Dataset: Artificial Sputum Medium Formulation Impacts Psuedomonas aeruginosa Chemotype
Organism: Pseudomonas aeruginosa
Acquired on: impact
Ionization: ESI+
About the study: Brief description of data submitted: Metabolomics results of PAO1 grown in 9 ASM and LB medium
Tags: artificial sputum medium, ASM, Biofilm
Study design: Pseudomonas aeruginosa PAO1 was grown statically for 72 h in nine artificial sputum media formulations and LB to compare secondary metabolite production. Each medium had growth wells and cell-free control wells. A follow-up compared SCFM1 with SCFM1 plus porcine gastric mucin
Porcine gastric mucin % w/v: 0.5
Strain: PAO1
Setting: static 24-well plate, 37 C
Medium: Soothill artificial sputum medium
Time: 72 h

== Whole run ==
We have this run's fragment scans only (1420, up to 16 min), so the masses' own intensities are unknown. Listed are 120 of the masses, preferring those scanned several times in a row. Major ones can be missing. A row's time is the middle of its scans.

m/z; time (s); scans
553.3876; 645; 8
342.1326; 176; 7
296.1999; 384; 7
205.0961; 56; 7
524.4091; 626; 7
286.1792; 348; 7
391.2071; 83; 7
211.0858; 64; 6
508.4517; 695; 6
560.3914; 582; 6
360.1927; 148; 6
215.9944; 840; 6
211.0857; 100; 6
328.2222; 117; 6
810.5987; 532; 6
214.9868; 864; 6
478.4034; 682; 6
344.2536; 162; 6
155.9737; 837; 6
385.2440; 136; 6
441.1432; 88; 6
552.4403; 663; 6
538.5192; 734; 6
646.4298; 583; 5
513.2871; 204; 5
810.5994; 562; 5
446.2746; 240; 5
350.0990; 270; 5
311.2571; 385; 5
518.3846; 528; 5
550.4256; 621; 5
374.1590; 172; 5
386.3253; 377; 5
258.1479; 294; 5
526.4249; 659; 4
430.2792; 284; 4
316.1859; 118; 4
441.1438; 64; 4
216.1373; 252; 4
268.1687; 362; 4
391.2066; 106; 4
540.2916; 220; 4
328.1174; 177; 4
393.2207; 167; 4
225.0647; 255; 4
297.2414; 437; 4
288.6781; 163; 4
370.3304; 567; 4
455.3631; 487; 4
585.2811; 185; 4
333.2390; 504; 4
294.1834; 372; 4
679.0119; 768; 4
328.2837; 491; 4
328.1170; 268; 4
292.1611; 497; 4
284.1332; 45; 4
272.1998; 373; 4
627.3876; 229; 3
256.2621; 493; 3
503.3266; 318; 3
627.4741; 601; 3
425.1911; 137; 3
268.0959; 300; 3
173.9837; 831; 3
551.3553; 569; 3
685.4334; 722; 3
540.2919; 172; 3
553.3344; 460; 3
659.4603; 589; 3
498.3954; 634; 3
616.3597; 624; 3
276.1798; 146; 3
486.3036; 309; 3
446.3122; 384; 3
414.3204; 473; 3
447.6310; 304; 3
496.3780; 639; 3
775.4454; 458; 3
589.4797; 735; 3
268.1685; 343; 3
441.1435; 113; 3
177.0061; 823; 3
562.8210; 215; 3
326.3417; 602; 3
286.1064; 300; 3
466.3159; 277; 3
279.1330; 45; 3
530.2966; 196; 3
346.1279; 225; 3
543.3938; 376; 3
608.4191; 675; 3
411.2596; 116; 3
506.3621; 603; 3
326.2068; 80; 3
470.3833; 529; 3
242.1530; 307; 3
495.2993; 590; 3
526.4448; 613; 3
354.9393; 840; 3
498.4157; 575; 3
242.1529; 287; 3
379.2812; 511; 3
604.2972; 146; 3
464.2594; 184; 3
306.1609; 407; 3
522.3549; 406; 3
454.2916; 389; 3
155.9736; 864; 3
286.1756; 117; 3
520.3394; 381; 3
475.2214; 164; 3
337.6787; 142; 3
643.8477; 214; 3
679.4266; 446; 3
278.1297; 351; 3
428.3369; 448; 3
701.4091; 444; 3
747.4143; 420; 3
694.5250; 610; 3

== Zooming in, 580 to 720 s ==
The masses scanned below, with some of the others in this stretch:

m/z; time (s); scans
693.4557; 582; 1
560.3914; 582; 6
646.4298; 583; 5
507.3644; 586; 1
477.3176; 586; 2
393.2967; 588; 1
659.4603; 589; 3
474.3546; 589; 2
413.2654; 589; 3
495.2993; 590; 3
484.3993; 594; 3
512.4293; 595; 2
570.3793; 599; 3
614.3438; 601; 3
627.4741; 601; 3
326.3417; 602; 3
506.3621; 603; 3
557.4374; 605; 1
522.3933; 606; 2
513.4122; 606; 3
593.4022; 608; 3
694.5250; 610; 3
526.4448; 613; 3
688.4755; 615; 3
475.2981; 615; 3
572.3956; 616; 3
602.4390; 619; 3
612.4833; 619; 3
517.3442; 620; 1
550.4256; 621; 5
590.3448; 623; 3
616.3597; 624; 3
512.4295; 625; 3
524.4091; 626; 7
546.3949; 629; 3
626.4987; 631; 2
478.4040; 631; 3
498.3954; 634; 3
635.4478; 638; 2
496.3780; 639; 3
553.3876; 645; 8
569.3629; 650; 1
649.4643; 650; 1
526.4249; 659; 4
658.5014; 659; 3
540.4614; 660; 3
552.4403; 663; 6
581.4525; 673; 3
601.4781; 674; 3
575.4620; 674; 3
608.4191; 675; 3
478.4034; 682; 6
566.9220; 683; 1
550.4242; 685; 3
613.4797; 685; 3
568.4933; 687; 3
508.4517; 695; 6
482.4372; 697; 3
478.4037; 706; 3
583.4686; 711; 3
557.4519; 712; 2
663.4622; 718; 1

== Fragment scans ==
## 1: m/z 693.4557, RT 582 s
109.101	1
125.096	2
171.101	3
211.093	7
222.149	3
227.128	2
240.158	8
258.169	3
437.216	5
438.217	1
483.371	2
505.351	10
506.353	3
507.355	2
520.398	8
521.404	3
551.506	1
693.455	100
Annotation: Best ion formula, uncertain: C37H66NaO10+.
Assigned peaks: m/z 109.101 C8H13+ | m/z 125.096 C8H13O+ | m/z 171.101 C9H15O3+ | m/z 211.093 C9H16NaO4+ | m/z 227.128 C12H19O4+ | m/z 437.216 C21H34NaO8+ | m/z 521.404 C28H57O8+ (C9H9NaO2 lost) | m/z 693.455 C37H66NaO10+ (precursor)

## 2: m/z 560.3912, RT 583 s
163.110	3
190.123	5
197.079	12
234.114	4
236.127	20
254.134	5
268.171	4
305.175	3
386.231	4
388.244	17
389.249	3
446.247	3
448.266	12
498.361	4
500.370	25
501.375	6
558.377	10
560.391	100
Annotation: Ion C31H55NNaO6+, likely [M+Na]+ of C31H55NO6; structure open. (p = 0.82).
Assigned peaks: m/z 163.110 C9H16NaO+ | m/z 190.123 C12H16NO+ | m/z 236.127 C13H18NO3+ | m/z 254.134 C11H21NNaO4+ | m/z 268.171 C18H22NO+ | m/z 305.175 C18H25O4+ | m/z 386.231 C21H33NNaO4+ (C10H22O2 lost) | m/z 388.244 C21H35NNaO4+ (C10H20O2 lost) | m/z 446.247 C23H37NNaO6+ (C8H18 lost) | m/z 448.266 C23H39NNaO6+ (C8H16 lost) | m/z 500.370 C29H51NNaO4+ (C2H4O2 lost) | m/z 560.391 C31H55NNaO6+ (precursor)

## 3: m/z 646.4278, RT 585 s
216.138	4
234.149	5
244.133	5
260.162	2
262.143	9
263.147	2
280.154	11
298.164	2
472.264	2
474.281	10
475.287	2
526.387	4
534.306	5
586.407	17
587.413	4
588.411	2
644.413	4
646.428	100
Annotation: Best ion formula, uncertain: C35H61NNaO8+. (p = 0.69).
Assigned peaks: m/z 216.138 C14H18NO+ | m/z 234.149 C14H20NO2+ | m/z 244.133 C15H18NO2+ | m/z 262.143 C15H20NO3+ | m/z 280.154 C15H22NO4+ | m/z 298.164 C15H24NO5+ | m/z 472.264 C25H39NNaO6+ (C10H22O2 lost) | m/z 474.281 C25H41NNaO6+ (C10H20O2 lost) | m/z 534.306 C27H45NNaO8+ (C8H16 lost) | m/z 586.407 C33H57NNaO6+ (C2H4O2 lost) | m/z 646.428 C35H61NNaO8+ (precursor)

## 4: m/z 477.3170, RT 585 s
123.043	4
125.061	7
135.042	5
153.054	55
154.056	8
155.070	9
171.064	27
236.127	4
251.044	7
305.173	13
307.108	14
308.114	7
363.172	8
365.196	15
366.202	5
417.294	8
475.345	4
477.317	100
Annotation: Ion C26H46NaO6+, likely [M+Na]+ of C26H46O6; structure open. A better scan would help confirm this. (p = 0.84).
Assigned peaks: m/z 123.043 C7H7O2+ | m/z 135.042 C6H8NaO2+ | m/z 153.054 C8H9O3+ | m/z 155.070 C8H11O3+ | m/z 171.064 C8H11O4+ | m/z 305.173 C16H26NaO4+ (C10H20O2 lost) | m/z 417.294 C24H42NaO4+ (C2H4O2 lost) | m/z 477.317 C26H46NaO6+ (precursor)

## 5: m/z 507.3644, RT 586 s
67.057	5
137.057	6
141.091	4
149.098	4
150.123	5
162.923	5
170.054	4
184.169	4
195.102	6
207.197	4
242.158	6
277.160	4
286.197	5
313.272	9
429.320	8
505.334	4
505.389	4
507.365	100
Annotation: Best ion formula, uncertain: C28H52NaO6+. A better scan would help confirm this.

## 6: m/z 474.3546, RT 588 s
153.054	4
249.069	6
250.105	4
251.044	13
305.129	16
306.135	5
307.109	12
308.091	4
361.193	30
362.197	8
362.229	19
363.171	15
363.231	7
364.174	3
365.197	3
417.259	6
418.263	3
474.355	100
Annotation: Best ion formula, uncertain: C29H48NO4+. A better scan would help confirm this.

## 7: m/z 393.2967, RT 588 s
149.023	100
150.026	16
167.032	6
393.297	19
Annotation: Ion C22H42NaO4+, likely [M+Na]+ of C22H42O4; structure open.

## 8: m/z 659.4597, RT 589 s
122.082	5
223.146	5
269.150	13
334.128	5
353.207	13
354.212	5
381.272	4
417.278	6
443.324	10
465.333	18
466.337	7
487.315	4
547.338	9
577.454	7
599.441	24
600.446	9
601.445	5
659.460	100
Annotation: Ion C36H64N2NaO7+, likely [M+Na]+ of C36H64N2O7; structure open. A better scan would help confirm this. (p = 0.84).
Assigned peaks: m/z 417.278 C20H42NaO7+ | m/z 487.315 C26H44N2NaO5+ (C10H20O2 lost) | m/z 547.338 C28H48N2NaO7+ (C8H16 lost) | m/z 659.460 C36H64N2NaO7+ (precursor)

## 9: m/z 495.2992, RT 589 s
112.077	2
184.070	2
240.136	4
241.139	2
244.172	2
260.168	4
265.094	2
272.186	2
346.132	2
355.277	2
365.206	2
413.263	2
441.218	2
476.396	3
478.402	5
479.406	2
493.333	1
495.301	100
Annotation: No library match. No confident formula. By mass alone: 112.077 C6H10NO+.

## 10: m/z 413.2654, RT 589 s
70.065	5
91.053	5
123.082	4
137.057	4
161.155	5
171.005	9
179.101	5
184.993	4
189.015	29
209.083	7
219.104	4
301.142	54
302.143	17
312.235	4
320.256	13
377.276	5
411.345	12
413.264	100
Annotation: Tentatively Diisooctyl phthalate, CC(C)CCCCCOC(=O)c1ccccc1C(=O)OCCCCCC(C)C or a related isomer (C24H38O4, [M+Na]+). (p = 0.56). Likely class: Benzene and substituted derivatives.
Assigned peaks: m/z 137.057 C6H10NaO2+ | m/z 189.015 C8H6NaO4+ | m/z 301.142 C16H22NaO4+ (C8H16 lost) | m/z 413.264 C24H38NaO4+ (precursor)

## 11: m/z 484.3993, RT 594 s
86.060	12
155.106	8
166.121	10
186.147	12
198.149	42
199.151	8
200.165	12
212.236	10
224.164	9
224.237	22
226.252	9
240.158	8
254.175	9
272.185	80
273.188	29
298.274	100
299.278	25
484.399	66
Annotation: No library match. Tentative formulas, best first: C28H54NO5+, score 0.58. If C28H54NO5+: assigned ions: 298.274 C18H36NO2+, 272.185 C14H26NO4+, 254.175 C14H24NO3+, 240.158 C13H22NO3+, 226.252 C15H32N+, 224.237 C15H30N+, 224.164 C13H22NO2+, 212.236 C14H30N+, 200.165 C11H22NO2+, 198.149 C11H20NO2+, 186.147 C10H20NO2+, 166.121 C10H16NO+, 155.106 C9H15O2+, 86.060 C4H8NO+.

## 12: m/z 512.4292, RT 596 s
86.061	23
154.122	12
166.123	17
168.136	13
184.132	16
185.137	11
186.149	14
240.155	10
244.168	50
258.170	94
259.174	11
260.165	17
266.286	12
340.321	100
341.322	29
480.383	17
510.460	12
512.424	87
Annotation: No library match. Tentative formulas, best first: C30H58NO5+, score 0.73. If C30H58NO5+: peaks explained: 340.321 C21H42NO2+, 260.165 C16H22NO2+, 258.170 C13H24NO4+, 244.168 C16H22NO+, 186.149 C10H20NO2+, 184.132 C10H18NO2+, 166.123 C10H16NO+, 154.122 C9H16NO+, 86.061 C4H8NO+.

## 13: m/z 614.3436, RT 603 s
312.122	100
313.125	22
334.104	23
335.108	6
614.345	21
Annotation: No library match. Tentative formulas, best first: C31H53NO9P+, score 0.24.

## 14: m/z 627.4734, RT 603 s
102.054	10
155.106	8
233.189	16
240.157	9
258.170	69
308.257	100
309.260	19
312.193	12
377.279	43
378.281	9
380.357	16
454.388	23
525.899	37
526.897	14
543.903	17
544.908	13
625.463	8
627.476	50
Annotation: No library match. No confident formula. By mass alone: 102.054 C4H8NO2+.

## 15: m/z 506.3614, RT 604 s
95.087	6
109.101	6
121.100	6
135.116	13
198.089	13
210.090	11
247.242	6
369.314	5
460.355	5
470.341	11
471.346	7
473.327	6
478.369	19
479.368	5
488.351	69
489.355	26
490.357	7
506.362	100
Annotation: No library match. Tentative formulas, best first: C33H48NO3+, score 0.78; C26H53NO6P+, score 0.19. If C33H48NO3+: assigned product ions: 488.351 C33H46NO2+, 478.369 C32H48NO2+, 470.341 C33H44NO+, 460.355 C32H46NO+, 369.314 C26H41O+, 247.242 C18H31+, 210.090 C14H12NO+, 198.089 C13H12NO+, 135.116 C10H15+, 121.100 C9H13+, 109.101 C8H13+. Neutral losses: H2O to 488.351, CO to 478.369, 2 H2O to 470.341.

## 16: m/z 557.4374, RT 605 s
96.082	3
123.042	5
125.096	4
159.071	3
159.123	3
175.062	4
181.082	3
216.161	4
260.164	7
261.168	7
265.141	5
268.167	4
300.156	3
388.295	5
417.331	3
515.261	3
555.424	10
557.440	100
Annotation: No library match. No confident formula. By mass alone: 159.123 C6H15N4O+, 125.096 C8H13O+, 96.082 C6H10N+.

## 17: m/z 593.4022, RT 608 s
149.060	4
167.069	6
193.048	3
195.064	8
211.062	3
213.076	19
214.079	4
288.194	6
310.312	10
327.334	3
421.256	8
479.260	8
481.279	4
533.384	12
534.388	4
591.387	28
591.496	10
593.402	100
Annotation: Composition C32H58NaO8+; not identified further. (p = 0.93). Likely class: Carboxylic acids and derivatives.
Assigned peaks: m/z 149.060 C9H9O2+ | m/z 167.069 C9H11O3+ | m/z 195.064 C10H11O4+ | m/z 213.076 C10H13O5+ | m/z 421.256 C22H38NaO6+ (C10H20O2 lost) | m/z 479.260 C24H40NaO8+ (C8H18 lost) | m/z 481.279 C24H42NaO8+ (C8H16 lost) | m/z 533.384 C32H53O6+ | m/z 593.402 C32H58NaO8+ (precursor)

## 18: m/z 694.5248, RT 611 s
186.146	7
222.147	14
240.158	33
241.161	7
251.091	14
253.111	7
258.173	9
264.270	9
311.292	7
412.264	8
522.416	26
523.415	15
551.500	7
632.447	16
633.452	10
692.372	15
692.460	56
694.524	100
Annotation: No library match. No confident formula.

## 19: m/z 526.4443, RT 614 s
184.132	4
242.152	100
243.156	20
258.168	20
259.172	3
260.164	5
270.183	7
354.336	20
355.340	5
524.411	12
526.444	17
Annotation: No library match. Tentative formulas, best first: C31H60NO5+, score 0.54. If C31H60NO5+: assigned product ions: 354.336 C22H44NO2+, 270.183 C18H24NO+, 260.164 C16H22NO2+, 258.168 C13H24NO4+, 242.152 C16H20NO+, 184.132 C10H18NO2+.

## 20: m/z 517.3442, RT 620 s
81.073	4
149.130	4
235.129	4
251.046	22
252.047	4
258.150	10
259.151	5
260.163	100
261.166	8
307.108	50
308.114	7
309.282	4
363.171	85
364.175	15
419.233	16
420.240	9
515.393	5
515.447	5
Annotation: Ion C31H50O4P+, likely [M+H]+ of C31H49O4P; structure open. (p = 0.86). Likely class: Organic phosphoric acids and derivatives. A better scan would help confirm this.
Chance of each structure for C31H49O4P [M+H]+: CC(C)OP(=O)(Oc1ccc(C(C)(C)C)cc1C(C)(C)C)Oc1ccc(C(C)(C)C)cc1C(C)(C)C (in silico), p=0.11 | CCCOP(=O)(Oc1ccc(C(C)(C)C)cc1C(C)(C)C)Oc1ccc(C(C)(C)C)cc1C(C)(C)C (in silico), p=0.05 | other, p=0.84
Assigned peaks: m/z 307.108 C16H20O4P+ | m/z 363.171 C20H28O4P+ (C11H22 lost) | m/z 419.233 C24H36O4P+ (C7H14 lost)

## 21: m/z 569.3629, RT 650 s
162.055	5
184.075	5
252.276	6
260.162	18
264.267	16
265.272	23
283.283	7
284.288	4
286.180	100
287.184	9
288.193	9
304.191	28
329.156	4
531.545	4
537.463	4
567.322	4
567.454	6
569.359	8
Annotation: Best ion formula, uncertain: C30H58KO5S+. This ion alone may not settle the call.

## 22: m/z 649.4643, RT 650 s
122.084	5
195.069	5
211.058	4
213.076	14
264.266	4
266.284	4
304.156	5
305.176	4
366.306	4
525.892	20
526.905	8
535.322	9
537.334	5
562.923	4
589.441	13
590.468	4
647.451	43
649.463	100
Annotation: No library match. No confident formula. Neutral losses: C2H4O2 to 589.441.

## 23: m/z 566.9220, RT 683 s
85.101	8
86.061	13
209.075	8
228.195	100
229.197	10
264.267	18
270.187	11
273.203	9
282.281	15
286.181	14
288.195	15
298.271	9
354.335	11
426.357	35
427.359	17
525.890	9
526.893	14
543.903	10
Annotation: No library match. No confident formula. By mass alone: 86.061 C4H8NO+, 85.101 C6H13+.

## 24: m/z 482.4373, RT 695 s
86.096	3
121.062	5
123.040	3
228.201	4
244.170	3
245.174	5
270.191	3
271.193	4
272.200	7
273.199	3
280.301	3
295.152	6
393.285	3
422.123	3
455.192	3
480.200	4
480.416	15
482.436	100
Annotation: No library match. No confident formula. By mass alone: 86.096 C5H12N+. Commonly read as 86.096 (leucine or isoleucine immonium), though other structures fit.

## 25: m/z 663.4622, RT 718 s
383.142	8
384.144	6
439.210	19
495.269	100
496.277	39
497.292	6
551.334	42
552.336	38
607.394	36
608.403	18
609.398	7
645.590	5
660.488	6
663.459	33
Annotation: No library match. Tentative formulas, best first: C42H63O6+, score 0.09.

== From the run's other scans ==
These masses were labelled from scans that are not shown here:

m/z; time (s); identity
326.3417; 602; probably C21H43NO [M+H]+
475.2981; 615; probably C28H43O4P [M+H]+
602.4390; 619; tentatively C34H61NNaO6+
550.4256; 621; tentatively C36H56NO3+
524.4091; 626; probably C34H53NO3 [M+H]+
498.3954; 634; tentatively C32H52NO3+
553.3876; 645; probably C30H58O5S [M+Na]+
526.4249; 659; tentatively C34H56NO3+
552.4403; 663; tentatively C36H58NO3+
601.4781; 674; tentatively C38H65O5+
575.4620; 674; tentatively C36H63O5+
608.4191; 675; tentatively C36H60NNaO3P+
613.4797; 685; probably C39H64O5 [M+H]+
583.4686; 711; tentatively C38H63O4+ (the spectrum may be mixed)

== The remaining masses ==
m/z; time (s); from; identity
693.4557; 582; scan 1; tentatively C37H66NaO10+
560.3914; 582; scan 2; probably C31H55NO6 [M+Na]+
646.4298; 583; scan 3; tentatively C35H61NNaO8+
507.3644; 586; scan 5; tentatively C28H52NaO6+
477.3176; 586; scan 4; probably C26H46O6 [M+Na]+
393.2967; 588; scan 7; probably C22H42O4 [M+Na]+
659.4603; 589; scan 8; probably C36H64N2O7 [M+Na]+
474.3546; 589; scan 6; tentatively C29H48NO4+
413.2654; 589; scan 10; tentatively Diisooctyl phthalate or an isomer, C24H38O4 [M+Na]+, usually a lab contaminant
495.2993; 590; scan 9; unassigned
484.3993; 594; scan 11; unassigned
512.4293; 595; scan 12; unassigned
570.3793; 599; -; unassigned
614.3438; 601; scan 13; unassigned
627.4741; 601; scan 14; unassigned
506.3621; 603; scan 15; unassigned
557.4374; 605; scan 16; unassigned
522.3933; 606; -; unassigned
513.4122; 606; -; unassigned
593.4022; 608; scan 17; C32H58NaO8+
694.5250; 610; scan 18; unassigned
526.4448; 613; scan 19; unassigned
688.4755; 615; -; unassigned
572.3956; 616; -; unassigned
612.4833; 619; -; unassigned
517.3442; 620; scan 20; probably C31H49O4P [M+H]+
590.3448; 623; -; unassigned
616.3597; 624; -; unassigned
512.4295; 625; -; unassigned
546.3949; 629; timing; probably [M+Na]+ of the molecule that gives 524.4091 (C34H53NO3)
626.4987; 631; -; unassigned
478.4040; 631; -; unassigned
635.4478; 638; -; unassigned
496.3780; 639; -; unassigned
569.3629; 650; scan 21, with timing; probably [M+K]+ of the molecule that gives 553.3876 (C30H58O5S)
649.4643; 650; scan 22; unassigned
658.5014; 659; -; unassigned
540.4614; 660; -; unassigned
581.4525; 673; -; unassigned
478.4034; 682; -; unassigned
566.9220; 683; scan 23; unassigned
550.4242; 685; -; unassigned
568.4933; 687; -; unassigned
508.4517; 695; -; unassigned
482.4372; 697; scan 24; unassigned
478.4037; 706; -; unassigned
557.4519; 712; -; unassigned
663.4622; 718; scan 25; unassigned

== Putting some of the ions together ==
- At 626 s, 2 masses probably come from one molecule, C34H53NO3: 524.4091 [M+H]+ and 546.3949 [M+Na]+.
- At 645 s, 2 masses probably come from one molecule, C30H58O5S: 553.3876 [M+Na]+ and 569.3629 [M+K]+.